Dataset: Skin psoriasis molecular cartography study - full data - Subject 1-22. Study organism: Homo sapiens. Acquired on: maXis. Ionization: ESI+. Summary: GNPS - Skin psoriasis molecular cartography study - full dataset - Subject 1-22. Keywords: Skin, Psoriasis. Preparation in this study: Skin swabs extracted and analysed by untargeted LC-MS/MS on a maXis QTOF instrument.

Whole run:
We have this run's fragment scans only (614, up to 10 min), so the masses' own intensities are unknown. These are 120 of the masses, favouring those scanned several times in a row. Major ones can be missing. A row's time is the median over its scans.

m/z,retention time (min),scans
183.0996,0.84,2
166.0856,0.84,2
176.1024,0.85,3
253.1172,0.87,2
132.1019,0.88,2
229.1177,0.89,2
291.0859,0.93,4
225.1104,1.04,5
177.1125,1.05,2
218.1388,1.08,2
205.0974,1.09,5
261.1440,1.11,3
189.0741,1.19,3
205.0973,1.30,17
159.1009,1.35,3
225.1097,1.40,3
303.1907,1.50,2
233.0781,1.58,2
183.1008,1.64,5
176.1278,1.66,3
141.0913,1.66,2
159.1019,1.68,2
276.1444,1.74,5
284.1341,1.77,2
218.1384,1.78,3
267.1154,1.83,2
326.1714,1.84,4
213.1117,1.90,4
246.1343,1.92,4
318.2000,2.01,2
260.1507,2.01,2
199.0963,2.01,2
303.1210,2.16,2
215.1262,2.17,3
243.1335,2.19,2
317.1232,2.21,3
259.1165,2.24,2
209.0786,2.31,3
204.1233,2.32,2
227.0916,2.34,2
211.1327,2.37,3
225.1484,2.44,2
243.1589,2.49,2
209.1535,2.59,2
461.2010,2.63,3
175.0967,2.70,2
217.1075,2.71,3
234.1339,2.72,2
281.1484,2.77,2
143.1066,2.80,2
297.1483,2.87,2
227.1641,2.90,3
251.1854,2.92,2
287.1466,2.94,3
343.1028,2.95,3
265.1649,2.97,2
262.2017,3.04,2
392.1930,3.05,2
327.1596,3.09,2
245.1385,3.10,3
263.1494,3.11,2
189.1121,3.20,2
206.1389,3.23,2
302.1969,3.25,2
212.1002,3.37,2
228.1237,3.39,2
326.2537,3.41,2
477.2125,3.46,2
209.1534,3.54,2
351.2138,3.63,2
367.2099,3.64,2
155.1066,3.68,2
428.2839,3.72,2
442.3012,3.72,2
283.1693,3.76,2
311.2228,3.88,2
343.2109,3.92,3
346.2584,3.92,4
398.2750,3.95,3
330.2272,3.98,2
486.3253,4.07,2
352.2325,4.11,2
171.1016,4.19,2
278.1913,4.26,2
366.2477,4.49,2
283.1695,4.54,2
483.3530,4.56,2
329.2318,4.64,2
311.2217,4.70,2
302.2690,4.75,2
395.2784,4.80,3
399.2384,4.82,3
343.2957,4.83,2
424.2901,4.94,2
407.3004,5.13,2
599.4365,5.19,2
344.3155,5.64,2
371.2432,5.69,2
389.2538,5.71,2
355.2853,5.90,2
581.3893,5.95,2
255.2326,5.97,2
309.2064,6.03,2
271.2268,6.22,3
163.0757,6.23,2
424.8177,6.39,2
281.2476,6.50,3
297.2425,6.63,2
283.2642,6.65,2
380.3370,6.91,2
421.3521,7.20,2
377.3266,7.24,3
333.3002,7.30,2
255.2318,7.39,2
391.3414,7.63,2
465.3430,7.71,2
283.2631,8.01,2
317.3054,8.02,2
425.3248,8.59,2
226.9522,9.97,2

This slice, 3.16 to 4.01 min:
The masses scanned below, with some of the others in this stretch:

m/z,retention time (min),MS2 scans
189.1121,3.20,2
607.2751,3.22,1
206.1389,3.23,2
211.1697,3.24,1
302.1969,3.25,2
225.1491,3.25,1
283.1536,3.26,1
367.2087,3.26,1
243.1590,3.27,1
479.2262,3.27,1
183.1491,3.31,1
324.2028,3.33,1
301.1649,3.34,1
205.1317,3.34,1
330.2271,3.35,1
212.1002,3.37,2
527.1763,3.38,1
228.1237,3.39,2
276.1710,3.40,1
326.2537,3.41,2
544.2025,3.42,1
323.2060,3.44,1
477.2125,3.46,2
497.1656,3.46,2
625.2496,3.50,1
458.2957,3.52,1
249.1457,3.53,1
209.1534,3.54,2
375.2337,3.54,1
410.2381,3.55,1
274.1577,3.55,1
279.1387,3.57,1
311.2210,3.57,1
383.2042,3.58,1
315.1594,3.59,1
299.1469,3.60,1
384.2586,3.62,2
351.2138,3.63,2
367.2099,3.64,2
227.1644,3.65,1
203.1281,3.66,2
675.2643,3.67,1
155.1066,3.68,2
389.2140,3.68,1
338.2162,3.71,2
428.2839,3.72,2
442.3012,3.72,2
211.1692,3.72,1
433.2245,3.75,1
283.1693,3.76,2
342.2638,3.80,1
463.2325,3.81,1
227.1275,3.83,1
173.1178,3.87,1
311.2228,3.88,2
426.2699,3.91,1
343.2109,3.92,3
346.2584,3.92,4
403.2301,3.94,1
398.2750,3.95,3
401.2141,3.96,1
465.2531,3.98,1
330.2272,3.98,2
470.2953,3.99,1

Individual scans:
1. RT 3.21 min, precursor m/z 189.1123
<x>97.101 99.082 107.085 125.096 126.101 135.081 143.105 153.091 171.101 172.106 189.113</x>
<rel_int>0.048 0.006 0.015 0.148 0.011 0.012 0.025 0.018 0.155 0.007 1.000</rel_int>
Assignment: C9H16O4, seen as [M+H]+. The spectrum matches Azelaic acid, O=C(O)CCCCCCCC(=O)O (MSI level 2).
Annotated peaks: 97.101 C7H13+ (C2H4O4 lost); 107.085 C8H11+; 125.096 C8H13O+ (CH2O2 + H2O lost); 135.081 C9H11O+ (3 H2O lost); 143.105 C8H15O2+ (CH2O2 lost); 153.091 C9H13O2+ (2 H2O lost); 171.101 C9H15O3+ (H2O lost); 189.113 C9H17O4+ precursor

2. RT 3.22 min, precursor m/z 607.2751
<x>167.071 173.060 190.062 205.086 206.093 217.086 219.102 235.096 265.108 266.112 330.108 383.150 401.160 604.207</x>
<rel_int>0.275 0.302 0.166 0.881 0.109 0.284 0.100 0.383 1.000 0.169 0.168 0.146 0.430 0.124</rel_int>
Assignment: Likely formula C31H42O12 ([M+H]+, ion C31H43O12+).
Annotated peaks: 167.071 C9H11O3+; 173.060 C11H9O2+; 190.062 C11H10O3+•; 205.086 C12H13O3+; 206.093 C12H14O3+•; 217.086 C13H13O3+; 219.102 C13H15O3+; 235.096 C13H15O4+; 265.108 C14H17O5+; 330.108 C18H18O6+•; 383.150 C22H23O6+; 401.160 C22H25O7+

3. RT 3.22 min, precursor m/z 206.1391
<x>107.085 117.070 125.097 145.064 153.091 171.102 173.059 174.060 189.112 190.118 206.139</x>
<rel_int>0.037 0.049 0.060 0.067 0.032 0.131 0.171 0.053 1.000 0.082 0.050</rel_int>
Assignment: Comes out with scan 1, and the two masses fit one molecule, C9H16O4, as [M+H]+ there and [M+NH4]+ here. Likely Azelaic acid, O=C(O)CCCCCCCC(=O)O (C9H16O4, [M+NH4]+). Class: Fatty Acyls.
Chance of each structure for C9H16O4 [M+NH4]+: Azelaic acid, O=C(O)CCCCCCCC(=O)O, p=83%; not listed, p=17%
Annotated peaks: 117.070 C9H9+; 125.097 C8H13O+; 171.102 C9H15O3+ (H2O + NH3 lost); 189.112 C9H17O4+ (NH3 lost); 206.139 C9H20NO4+ precursor

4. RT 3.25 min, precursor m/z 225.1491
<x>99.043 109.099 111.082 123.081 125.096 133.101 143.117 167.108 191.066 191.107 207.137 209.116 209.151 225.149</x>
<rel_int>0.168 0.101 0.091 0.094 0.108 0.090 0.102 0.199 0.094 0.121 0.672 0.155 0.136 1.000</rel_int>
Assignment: Best ion formula, uncertain: C13H21O3+.
Annotated peaks: 99.043 C5H7O2+; 123.081 C8H11O+; 125.096 C8H13O+; 133.101 C10H13+ (C3H8O3 lost); 191.107 C12H15O2+; 207.137 C13H19O2+ (H2O lost); 209.116 C12H17O3+ (CH4 lost); 225.149 C13H21O3+ precursor

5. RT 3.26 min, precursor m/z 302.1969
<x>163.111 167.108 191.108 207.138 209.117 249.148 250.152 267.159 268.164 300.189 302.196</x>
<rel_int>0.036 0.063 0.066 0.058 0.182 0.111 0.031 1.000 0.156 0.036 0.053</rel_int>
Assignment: Likely formula C15H24O5 ([M+NH4]+, ion C15H28NO5+).
Annotated peaks: 167.108 C10H15O2+; 191.108 C12H15O2+; 207.138 C13H19O2+; 209.117 C12H17O3+; 249.148 C15H21O3+ (2 H2O + NH3 lost); 267.159 C15H23O4+ (H2O + NH3 lost); 302.196 C15H28NO5+ precursor

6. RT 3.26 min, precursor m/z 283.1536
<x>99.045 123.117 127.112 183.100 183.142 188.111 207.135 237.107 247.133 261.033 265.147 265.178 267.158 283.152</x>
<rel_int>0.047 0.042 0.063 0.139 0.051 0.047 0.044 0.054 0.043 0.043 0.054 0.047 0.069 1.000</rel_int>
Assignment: Likely formula C15H22O5 ([M+H]+, ion C15H23O5+).

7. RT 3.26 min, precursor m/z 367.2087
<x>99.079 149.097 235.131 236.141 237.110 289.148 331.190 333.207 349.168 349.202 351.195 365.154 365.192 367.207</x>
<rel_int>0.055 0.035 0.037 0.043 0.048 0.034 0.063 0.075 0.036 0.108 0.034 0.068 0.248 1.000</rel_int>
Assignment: Best ion formula, uncertain: C18H32NaO6+. A better scan would help confirm this.

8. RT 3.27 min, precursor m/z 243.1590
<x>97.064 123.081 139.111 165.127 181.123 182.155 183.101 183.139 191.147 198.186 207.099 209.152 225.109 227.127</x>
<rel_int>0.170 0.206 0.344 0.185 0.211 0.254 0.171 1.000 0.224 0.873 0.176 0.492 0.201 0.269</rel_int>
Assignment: Mass differences fit C2H4O2 to 183.139. No confident formula. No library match.

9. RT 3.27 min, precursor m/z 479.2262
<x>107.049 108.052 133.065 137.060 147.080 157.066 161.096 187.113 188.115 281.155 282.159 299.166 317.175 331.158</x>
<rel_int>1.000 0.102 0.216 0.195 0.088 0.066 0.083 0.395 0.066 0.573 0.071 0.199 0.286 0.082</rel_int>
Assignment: [M+H]+ of C25H34O9; a weak lead is OCC1OC(OC(CCc2ccc(O)cc2)CC(O)CCc2ccc(O)cc2)C(O)C(O)C1O or something close to it. Class: Diarylheptanoids.
Chance of each structure for C25H34O9 [M+H]+: OCC1OC(OC(CCc2ccc(O)cc2)CC(O)CCc2ccc(O)cc2)C(O)C(O)C1O, p=32%; OCC1OC(OC(CCc2ccc(O)cc2)C(O)CCCc2ccc(O)cc2)C(O)C(O)C1O, p=4%; not listed, p=64%
Annotated peaks: 107.049 C7H7O+; 133.065 C9H9O+; 137.060 C8H9O2+; 147.080 C10H11O+; 157.066 C11H9O+; 161.096 C11H13O+; 187.113 C13H15O+; 281.155 C19H21O2+; 299.166 C19H23O3+; 317.175 C19H25O4+

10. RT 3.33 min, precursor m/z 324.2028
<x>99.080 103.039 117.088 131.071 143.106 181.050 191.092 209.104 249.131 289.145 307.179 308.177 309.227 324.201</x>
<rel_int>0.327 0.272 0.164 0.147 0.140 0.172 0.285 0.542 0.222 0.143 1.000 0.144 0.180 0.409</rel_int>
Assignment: By mass alone: 103.039 C4H7O3+. No confident formula. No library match.

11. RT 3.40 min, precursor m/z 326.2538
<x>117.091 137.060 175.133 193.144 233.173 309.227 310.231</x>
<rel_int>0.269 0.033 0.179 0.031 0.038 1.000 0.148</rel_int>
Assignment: Likely formula C15H32O6 ([M+NH4]+, ion C15H36NO6+).
Chance of each structure for C15H32O6 [M+NH4]+: OCCCOCCCOCCCOCCCOCCCO, p=35%; PPG (5), CC(O)COC(C)COC(C)COC(C)COC(C)CO, p=14%; CC(O)COCC(C)OC(C)COCC(C)OC(C)CO, p=5%; not listed, p=46%
Annotated peaks: 117.091 C6H13O2+; 175.133 C9H19O3+; 309.227 C15H33O6+ (NH3 lost)

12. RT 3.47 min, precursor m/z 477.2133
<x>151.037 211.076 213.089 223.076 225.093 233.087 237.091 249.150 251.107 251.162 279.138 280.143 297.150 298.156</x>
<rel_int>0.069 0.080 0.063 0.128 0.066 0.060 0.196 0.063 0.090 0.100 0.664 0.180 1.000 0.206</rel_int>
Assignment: Likely formula C25H32O9 ([M+H]+, ion C25H33O9+).
Annotated peaks: 211.076 C14H11O2+; 213.089 C14H13O2+; 223.076 C15H11O2+; 237.091 C16H13O2+; 249.150 C15H21O3+; 251.107 C17H15O2+; 279.138 C19H19O2+; 297.150 C19H21O3+

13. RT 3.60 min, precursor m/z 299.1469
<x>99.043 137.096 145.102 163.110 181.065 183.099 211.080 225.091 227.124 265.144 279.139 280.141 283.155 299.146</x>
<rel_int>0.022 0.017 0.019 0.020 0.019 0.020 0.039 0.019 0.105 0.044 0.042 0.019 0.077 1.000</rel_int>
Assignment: Mass differences fit C6H10O5 to 137.096. By mass alone: 145.102 C11H13+. No confident formula. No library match.

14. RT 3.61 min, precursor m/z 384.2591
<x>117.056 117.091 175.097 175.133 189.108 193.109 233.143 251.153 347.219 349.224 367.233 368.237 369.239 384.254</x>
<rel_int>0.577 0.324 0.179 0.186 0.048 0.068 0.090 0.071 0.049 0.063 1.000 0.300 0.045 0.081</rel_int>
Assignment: Likely formula C17H34O8 ([M+NH4]+, ion C17H38NO8+).
Chance of each structure for C17H34O8 [M+NH4]+: CC(CO)OCC(C)OCC(C)OCC(C)OCC(C)OCC(=O)O (in silico), p=9%; CC(O)COC(C)COC(C)COC(C)COC(C)COCC(=O)O (in silico), p=3%; not listed, p=88%
Annotated peaks: 117.056 C5H9O3+; 117.091 C6H13O2+; 175.097 C8H15O4+; 175.133 C9H19O3+; 349.224 C17H33O7+ (H2O + NH3 lost); 367.233 C17H35O8+ (NH3 lost); 384.254 C17H38NO8+ precursor

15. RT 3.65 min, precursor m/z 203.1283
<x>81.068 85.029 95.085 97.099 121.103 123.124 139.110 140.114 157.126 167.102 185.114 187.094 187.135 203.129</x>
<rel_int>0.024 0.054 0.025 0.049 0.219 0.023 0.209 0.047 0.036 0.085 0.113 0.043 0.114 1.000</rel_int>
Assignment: Composition C10H19O4+; not identified further. A better scan would help confirm this.

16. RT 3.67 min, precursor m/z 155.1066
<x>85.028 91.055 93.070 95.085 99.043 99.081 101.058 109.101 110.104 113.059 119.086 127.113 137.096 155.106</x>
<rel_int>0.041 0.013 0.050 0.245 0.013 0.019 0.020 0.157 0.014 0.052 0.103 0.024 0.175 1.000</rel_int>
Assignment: Likely formula C9H14O2 ([M+H]+, ion C9H15O2+).
Chance of each structure for C9H14O2 [M+H]+: 5-pent-1-enyloxolan-2-one, CCCC=CC1CCC(=O)O1, p=14%; 5-(3-methylbut-1-enyl)oxolan-2-one, CC(C)C=CC1CCC(=O)O1, p=4%; not listed, p=82%
Annotated peaks: 85.028 C4H5O2+ (C5H10 lost); 93.070 C7H9+ (C2H6O2 lost); 95.085 C7H11+ (C2H4O2 lost); 99.043 C5H7O2+ (C4H8 lost); 99.081 C6H11O+ (C3H4O lost); 109.101 C8H13+ (CH2O2 lost); 113.059 C6H9O2+ (C3H6 lost); 119.086 C9H11+ (2 H2O lost); 127.113 C8H15O+ (CO lost); 137.096 C9H13O+ (H2O lost); 155.106 C9H15O2+ precursor

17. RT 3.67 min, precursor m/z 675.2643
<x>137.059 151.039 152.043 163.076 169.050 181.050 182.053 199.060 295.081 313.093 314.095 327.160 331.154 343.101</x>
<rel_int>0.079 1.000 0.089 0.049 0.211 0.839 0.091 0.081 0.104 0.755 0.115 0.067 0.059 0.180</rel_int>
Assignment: [M+H]+ of C34H42O14; a weak lead is COc1cc(CC(CO)C(CO)Cc2ccc(OC3OC(COC(=O)c4ccc(O)c(OC)c4)C(O)C(O)C3O)c(OC)c2)ccc1O or something close to it. Class: Lignan glycosides.
Annotated peaks: 137.059 C8H9O2+; 151.039 C8H7O3+; 163.076 C10H11O2+; 169.050 C8H9O4+; 181.050 C9H9O4+; 199.060 C9H11O5+; 295.081 C14H15O7+; 313.093 C14H17O8+; 327.160 C20H23O4+; 331.154 C19H23O5+; 343.101 C15H19O9+

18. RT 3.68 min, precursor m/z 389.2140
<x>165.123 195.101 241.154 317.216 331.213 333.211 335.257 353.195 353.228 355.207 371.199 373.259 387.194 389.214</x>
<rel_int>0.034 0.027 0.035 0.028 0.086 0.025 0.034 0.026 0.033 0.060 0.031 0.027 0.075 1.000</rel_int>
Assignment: Appears at about the same time as scan 14, and together they fit one molecule, C17H34O8, as [M+NH4]+ there and [M+Na]+ here. That would make the ion C17H34NaO8+.

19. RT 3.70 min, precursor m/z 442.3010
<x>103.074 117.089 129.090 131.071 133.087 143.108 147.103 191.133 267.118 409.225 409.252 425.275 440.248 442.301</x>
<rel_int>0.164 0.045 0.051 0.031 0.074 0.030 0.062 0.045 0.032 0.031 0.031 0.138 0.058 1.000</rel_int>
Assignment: Composition C20H44NO9+; not identified further. A better scan would help confirm this.
Annotated peaks: 103.074 C5H11O2+; 129.090 C7H13O2+; 131.071 C6H11O3+; 133.087 C6H13O3+; 425.275 C20H41O9+ (NH3 lost); 442.301 C20H44NO9+ precursor

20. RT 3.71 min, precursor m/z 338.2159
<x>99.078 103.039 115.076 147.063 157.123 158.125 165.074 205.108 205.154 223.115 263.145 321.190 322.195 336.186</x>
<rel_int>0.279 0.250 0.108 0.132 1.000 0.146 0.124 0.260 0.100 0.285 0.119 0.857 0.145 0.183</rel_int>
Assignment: Mass differences fit NH3 to 321.190. Formula candidates: C15H32NO7+ 0.62; C19H32NO2S+ 0.21. The first would be C15H28O7 as [M+NH4]+. Under C15H32NO7+: assigned ions: 321.190 C15H29O7+, 205.108 C9H17O5+, 157.123 C9H17O2+, 115.076 C6H11O2+, 103.039 C4H7O3+. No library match.

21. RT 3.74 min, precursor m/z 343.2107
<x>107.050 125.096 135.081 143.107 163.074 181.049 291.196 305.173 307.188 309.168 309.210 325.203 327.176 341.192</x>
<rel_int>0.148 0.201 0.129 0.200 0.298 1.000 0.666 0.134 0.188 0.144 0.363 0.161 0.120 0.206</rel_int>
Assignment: Likely formula C18H30O6 ([M+H]+, ion C18H31O6+).
Annotated peaks: 107.050 C7H7O+; 125.096 C8H13O+; 135.081 C9H11O+; 143.107 C8H15O2+; 163.074 C10H11O2+; 181.049 C9H9O4+; 307.188 C18H27O4+ (2 H2O lost); 309.168 C17H25O5+; 325.203 C18H29O5+ (H2O lost)

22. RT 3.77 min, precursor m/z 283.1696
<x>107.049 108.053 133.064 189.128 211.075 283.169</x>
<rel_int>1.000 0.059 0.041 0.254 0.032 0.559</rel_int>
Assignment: Composition C19H23O2+; not identified further. Possibly formed in the source.
Annotated peaks: 107.049 C7H7O+; 133.064 C9H9O+; 189.128 C13H17O+ (C6H6O lost); 283.169 C19H23O2+ precursor

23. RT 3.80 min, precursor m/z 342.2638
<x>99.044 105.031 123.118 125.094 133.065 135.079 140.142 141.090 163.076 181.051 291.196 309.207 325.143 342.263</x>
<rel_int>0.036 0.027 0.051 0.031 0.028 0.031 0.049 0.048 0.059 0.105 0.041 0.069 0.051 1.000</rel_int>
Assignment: Best ion formula, uncertain: C19H36NO4+. A better scan would help confirm this.

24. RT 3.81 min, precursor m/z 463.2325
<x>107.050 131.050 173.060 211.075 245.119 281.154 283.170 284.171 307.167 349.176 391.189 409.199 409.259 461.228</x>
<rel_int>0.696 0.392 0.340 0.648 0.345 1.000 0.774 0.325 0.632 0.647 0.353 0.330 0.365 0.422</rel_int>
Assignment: Likely OCC1OC(OC(CCCCc2ccc(O)cc2)CCc2ccc(O)cc2)C(O)C(O)C1O or a close isomer (C25H34O8, [M+H]+).

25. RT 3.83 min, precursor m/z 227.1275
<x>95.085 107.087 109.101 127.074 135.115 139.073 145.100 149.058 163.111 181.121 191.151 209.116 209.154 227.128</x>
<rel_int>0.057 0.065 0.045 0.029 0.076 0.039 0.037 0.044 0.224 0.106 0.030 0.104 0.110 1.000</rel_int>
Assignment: Likely formula C12H18O4 ([M+H]+, ion C12H19O4+). A better scan would help confirm this.
Annotated peaks: 95.085 C7H11+; 109.101 C8H13+; 163.111 C11H15O+ (CH2O2 + H2O lost); 181.121 C11H17O2+ (CH2O2 lost); 209.116 C12H17O3+ (H2O lost); 227.128 C12H19O4+ precursor

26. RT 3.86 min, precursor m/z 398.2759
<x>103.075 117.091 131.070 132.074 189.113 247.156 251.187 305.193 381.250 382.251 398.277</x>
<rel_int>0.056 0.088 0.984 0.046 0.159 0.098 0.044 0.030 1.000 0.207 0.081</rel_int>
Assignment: Likely formula C18H36O8 ([M+NH4]+, ion C18H40NO8+).
Chance of each structure for C18H36O8 [M+NH4]+: CC(O)COC(C)COC(C)COC(C)COC(C)COC(C)C(=O)O (in silico), p=14%; CC(O)COC(C)COC(C)COC(C)COC(C)COCCC(=O)O, p=7%; CC(O)COC(C)COC(C)COC(C)C(=O)OC(C)COC(C)CO, p=7%; not listed, p=72%
Annotated peaks: 103.075 C5H11O2+; 117.091 C6H13O2+; 131.070 C6H11O3+; 189.113 C9H17O4+; 251.187 C12H27O5+; 381.250 C18H37O8+ (NH3 lost); 398.277 C18H40NO8+ precursor

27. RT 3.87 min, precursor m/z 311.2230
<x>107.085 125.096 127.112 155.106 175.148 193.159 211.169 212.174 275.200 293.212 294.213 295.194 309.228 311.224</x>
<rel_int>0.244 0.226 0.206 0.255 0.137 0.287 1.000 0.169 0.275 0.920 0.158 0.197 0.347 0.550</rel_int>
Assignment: Composition C18H31O4+; not identified further.
Annotated peaks: 107.085 C8H11+; 125.096 C8H13O+; 127.112 C8H15O+; 155.106 C9H15O2+; 175.148 C13H19+; 193.159 C13H21O+; 211.169 C13H23O2+; 275.200 C18H27O2+ (2 H2O lost); 293.212 C18H29O3+ (H2O lost); 311.224 C18H31O4+ precursor

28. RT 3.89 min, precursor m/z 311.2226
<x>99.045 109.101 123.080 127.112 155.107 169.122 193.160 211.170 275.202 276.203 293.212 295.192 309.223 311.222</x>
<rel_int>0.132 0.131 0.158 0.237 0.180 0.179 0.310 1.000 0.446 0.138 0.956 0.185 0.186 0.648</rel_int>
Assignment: Composition C18H31O4+; not identified further.
Annotated peaks: 99.045 C5H7O2+; 109.101 C8H13+; 123.080 C8H11O+; 127.112 C8H15O+; 155.107 C9H15O2+; 169.122 C10H17O2+; 211.170 C13H23O2+; 275.202 C18H27O2+ (2 H2O lost); 293.212 C18H29O3+ (H2O lost); 295.192 C17H27O4+ (CH4 lost); 311.222 C18H31O4+ precursor

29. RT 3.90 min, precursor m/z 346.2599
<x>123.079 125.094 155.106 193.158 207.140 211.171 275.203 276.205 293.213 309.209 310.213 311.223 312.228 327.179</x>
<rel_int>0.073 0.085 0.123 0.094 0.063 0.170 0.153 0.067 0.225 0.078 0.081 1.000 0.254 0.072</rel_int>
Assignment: Likely formula C18H32O5 ([M+NH4]+, ion C18H36NO5+).
Annotated peaks: 123.079 C8H11O+; 155.106 C9H15O2+; 293.213 C18H29O3+ (2 H2O + NH3 lost); 311.223 C18H31O4+ (H2O + NH3 lost)

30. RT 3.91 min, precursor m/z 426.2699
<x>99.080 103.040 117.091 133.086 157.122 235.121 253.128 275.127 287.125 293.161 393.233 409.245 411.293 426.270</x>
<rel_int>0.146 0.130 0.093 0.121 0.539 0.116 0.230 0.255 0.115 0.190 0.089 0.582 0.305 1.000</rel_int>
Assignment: Best ion formula, uncertain: C19H40NO9+. A better scan would help confirm this.
Annotated peaks: 99.080 C6H11O+; 117.091 C6H13O2+; 133.086 C6H13O3+; 157.122 C9H17O2+; 253.128 C10H21O7+; 293.161 C13H25O7+; 409.245 C19H37O9+ (NH3 lost); 426.270 C19H40NO9+ precursor

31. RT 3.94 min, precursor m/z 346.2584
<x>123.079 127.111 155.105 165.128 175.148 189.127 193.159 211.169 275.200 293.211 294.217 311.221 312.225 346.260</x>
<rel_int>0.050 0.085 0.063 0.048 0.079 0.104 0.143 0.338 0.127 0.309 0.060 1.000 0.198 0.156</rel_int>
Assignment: Likely formula C18H32O5 ([M+NH4]+, ion C18H36NO5+).
Annotated peaks: 123.079 C8H11O+; 127.111 C8H15O+; 165.128 C11H17O+; 175.148 C13H19+; 189.127 C13H17O+; 211.169 C13H23O2+; 275.200 C18H27O2+; 293.211 C18H29O3+ (2 H2O + NH3 lost); 311.221 C18H31O4+ (H2O + NH3 lost); 346.260 C18H36NO5+ precursor

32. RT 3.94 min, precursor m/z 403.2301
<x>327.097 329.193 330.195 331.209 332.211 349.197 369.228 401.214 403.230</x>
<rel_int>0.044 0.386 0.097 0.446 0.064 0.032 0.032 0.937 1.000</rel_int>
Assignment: Elutes with scan 26, and together they fit one molecule, C18H36O8, as [M+NH4]+ there and [M+Na]+ here. The ion is then C18H36NaO8+.

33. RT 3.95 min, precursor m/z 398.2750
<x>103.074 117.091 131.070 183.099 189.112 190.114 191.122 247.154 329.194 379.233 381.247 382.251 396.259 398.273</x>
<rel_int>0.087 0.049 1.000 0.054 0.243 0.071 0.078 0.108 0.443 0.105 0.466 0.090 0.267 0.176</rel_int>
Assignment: Likely formula C18H36O8 ([M+NH4]+, ion C18H40NO8+).
Chance of each structure for C18H36O8 [M+NH4]+: CC(O)COC(C)COC(C)COC(C)COC(C)COC(C)C(=O)O (in silico), p=15%; CC(O)COC(C)COC(C)COC(C)C(=O)OC(C)COC(C)CO, p=9%; CC(O)COC(C)COC(C)COC(C)COC(C)COCCC(=O)O, p=5%; not listed, p=71%
Annotated peaks: 117.091 C6H13O2+; 131.070 C6H11O3+; 189.112 C9H17O4+; 381.247 C18H37O8+ (NH3 lost); 398.273 C18H40NO8+ precursor

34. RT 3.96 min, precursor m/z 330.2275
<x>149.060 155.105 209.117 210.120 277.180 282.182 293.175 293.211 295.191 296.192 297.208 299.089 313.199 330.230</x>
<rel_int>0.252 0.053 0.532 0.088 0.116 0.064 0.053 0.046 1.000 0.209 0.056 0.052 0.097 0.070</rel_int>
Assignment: Likely formula C17H28O5 ([M+NH4]+, ion C17H32NO5+).
Annotated peaks: 149.060 C9H9O2+; 155.105 C9H15O2+; 277.180 C17H25O3+ (2 H2O + NH3 lost); 295.191 C17H27O4+ (H2O + NH3 lost); 313.199 C17H29O5+ (NH3 lost); 330.230 C17H32NO5+ precursor

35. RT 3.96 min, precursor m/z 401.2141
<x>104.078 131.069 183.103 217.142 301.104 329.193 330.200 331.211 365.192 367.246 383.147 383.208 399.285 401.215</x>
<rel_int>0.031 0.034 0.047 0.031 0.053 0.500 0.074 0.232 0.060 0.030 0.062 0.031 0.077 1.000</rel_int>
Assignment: Likely formula C18H34O8 ([M+Na]+, ion C18H34NaO8+). This ion alone may not settle the call.
Annotated peaks: 131.069 C6H11O3+; 217.142 C11H21O4+; 329.193 C15H30NaO6+ (C3H4O2 lost); 401.215 C18H34NaO8+ precursor

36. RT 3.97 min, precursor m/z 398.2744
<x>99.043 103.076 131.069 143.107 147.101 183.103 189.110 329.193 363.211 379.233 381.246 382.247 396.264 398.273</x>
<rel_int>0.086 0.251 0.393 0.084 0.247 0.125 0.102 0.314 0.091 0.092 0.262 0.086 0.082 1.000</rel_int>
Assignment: Composition C18H40NO8+; not identified further. A better scan would help confirm this.
Annotated peaks: 99.043 C5H7O2+; 103.076 C5H11O2+; 131.069 C6H11O3+; 143.107 C8H15O2+; 147.101 C7H15O3+; 183.103 C13H13N+•; 381.246 C18H37O8+ (NH3 lost); 398.273 C18H40NO8+ precursor

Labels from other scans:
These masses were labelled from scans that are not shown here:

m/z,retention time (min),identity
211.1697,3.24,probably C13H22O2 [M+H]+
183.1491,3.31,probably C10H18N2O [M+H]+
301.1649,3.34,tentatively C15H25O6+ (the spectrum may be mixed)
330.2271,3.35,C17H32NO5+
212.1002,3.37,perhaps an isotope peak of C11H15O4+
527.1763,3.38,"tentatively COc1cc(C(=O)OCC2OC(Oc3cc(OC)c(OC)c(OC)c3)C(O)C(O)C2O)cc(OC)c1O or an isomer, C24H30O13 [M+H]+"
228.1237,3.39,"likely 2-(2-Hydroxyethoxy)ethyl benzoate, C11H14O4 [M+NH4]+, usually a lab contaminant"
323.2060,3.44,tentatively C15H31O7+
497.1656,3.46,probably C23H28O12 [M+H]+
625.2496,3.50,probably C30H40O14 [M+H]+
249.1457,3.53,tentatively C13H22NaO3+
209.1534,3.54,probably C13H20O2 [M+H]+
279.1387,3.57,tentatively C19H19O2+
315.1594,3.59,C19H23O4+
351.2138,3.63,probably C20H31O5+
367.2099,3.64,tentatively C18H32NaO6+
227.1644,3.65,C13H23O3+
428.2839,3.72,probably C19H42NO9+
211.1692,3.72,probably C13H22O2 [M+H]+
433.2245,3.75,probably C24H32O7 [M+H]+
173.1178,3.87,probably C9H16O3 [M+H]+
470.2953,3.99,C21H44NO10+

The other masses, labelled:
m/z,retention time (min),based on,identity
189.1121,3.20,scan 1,"putatively Azelaic acid, C9H16O4 [M+H]+"
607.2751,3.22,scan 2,probably C31H42O12 [M+H]+
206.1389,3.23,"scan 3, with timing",probably [M+NH4]+ of the molecule that gives 189.1121 (putatively Azelaic acid)
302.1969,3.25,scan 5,probably C15H24O5 [M+NH4]+
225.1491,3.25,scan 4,tentatively C13H21O3+
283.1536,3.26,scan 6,probably C15H22O5 [M+H]+
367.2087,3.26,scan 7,tentatively C18H32NaO6+
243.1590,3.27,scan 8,not assigned
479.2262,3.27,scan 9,"tentatively OCC1OC(OC(CCc2ccc(O)cc2)CC(O)CCc2ccc(O)cc2)C(O)C(O)C1O or an isomer, C25H34O9 [M+H]+"
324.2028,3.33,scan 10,not assigned
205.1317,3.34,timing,probably [M+Na]+ of the molecule that gives 183.1491 (C10H18N2O)
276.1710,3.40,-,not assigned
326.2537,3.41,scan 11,probably C15H32O6 [M+NH4]+
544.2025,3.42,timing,probably [M+NH4]+ of the molecule that gives 527.1763 (C24H30O13)
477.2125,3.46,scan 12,probably C25H32O9 [M+H]+
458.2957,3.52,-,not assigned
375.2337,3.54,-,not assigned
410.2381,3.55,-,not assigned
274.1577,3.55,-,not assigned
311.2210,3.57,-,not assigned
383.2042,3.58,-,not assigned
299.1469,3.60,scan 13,not assigned
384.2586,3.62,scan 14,probably C17H34O8 [M+NH4]+
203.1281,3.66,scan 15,probably C10H19O4+
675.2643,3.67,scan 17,"tentatively COc1cc(CC(CO)C(CO)Cc2ccc(OC3OC(COC(=O)c4ccc(O)c(OC)c4)C(O)C(O)C3O)c(OC)c2)ccc1O or an isomer, C34H42O14 [M+H]+"
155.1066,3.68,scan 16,probably C9H14O2 [M+H]+
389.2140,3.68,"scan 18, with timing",probably [M+Na]+ of the molecule that gives 384.2586 (C17H34O8)
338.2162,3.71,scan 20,not assigned
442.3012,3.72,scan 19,probably C20H44NO9+
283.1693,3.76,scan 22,C19H23O2+
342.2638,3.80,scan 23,tentatively C19H36NO4+
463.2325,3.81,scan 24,"likely OCC1OC(OC(CCCCc2ccc(O)cc2)CCc2ccc(O)cc2)C(O)C(O)C1O or an isomer, C25H34O8 [M+H]+"
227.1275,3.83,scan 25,probably C12H18O4 [M+H]+
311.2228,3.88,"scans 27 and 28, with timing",probably [M+H-H2O]+ of the molecule that gives 346.2584 (C18H32O5)
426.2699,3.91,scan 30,tentatively C19H40NO9+
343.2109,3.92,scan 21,probably C18H30O6 [M+H]+
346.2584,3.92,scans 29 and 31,probably C18H32O5 [M+NH4]+
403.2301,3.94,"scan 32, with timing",probably [M+Na]+ of the molecule that gives 398.2750 (C18H36O8)
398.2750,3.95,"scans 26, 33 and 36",probably C18H36O8 [M+NH4]+
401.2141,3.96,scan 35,probably C18H34O8 [M+Na]+
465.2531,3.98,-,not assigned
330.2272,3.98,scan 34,probably C17H28O5 [M+NH4]+

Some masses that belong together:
- At 3.20 min, 2 masses probably come from one molecule, putatively Azelaic acid (C9H16O4): 189.1121 [M+H]+ and 206.1389 [M+NH4]+.
- At 3.31 min, 2 masses probably come from one molecule, C10H18N2O: 183.1491 [M+H]+ and 205.1317 [M+Na]+.
- At 3.38 min, 2 masses probably come from one molecule, tentatively COc1cc(C(=O)OCC2OC(Oc3cc(OC)c(OC)c(OC)c3)C(O)C(O)C2O)cc(OC)c1O or an isomer (C24H30O13): 527.1763 [M+H]+ and 544.2025 [M+NH4]+.
- At 3.62 min, 2 masses probably come from one molecule, C17H34O8: 384.2586 [M+NH4]+ and 389.2140 [M+Na]+.
- At 3.92 min, 2 masses probably come from one molecule, C18H32O5: 346.2584 [M+NH4]+ and 311.2228 [M+H-H2O]+.
- At 3.95 min, 2 masses probably come from one molecule, C18H36O8: 398.2750 [M+NH4]+ and 403.2301 [M+Na]+.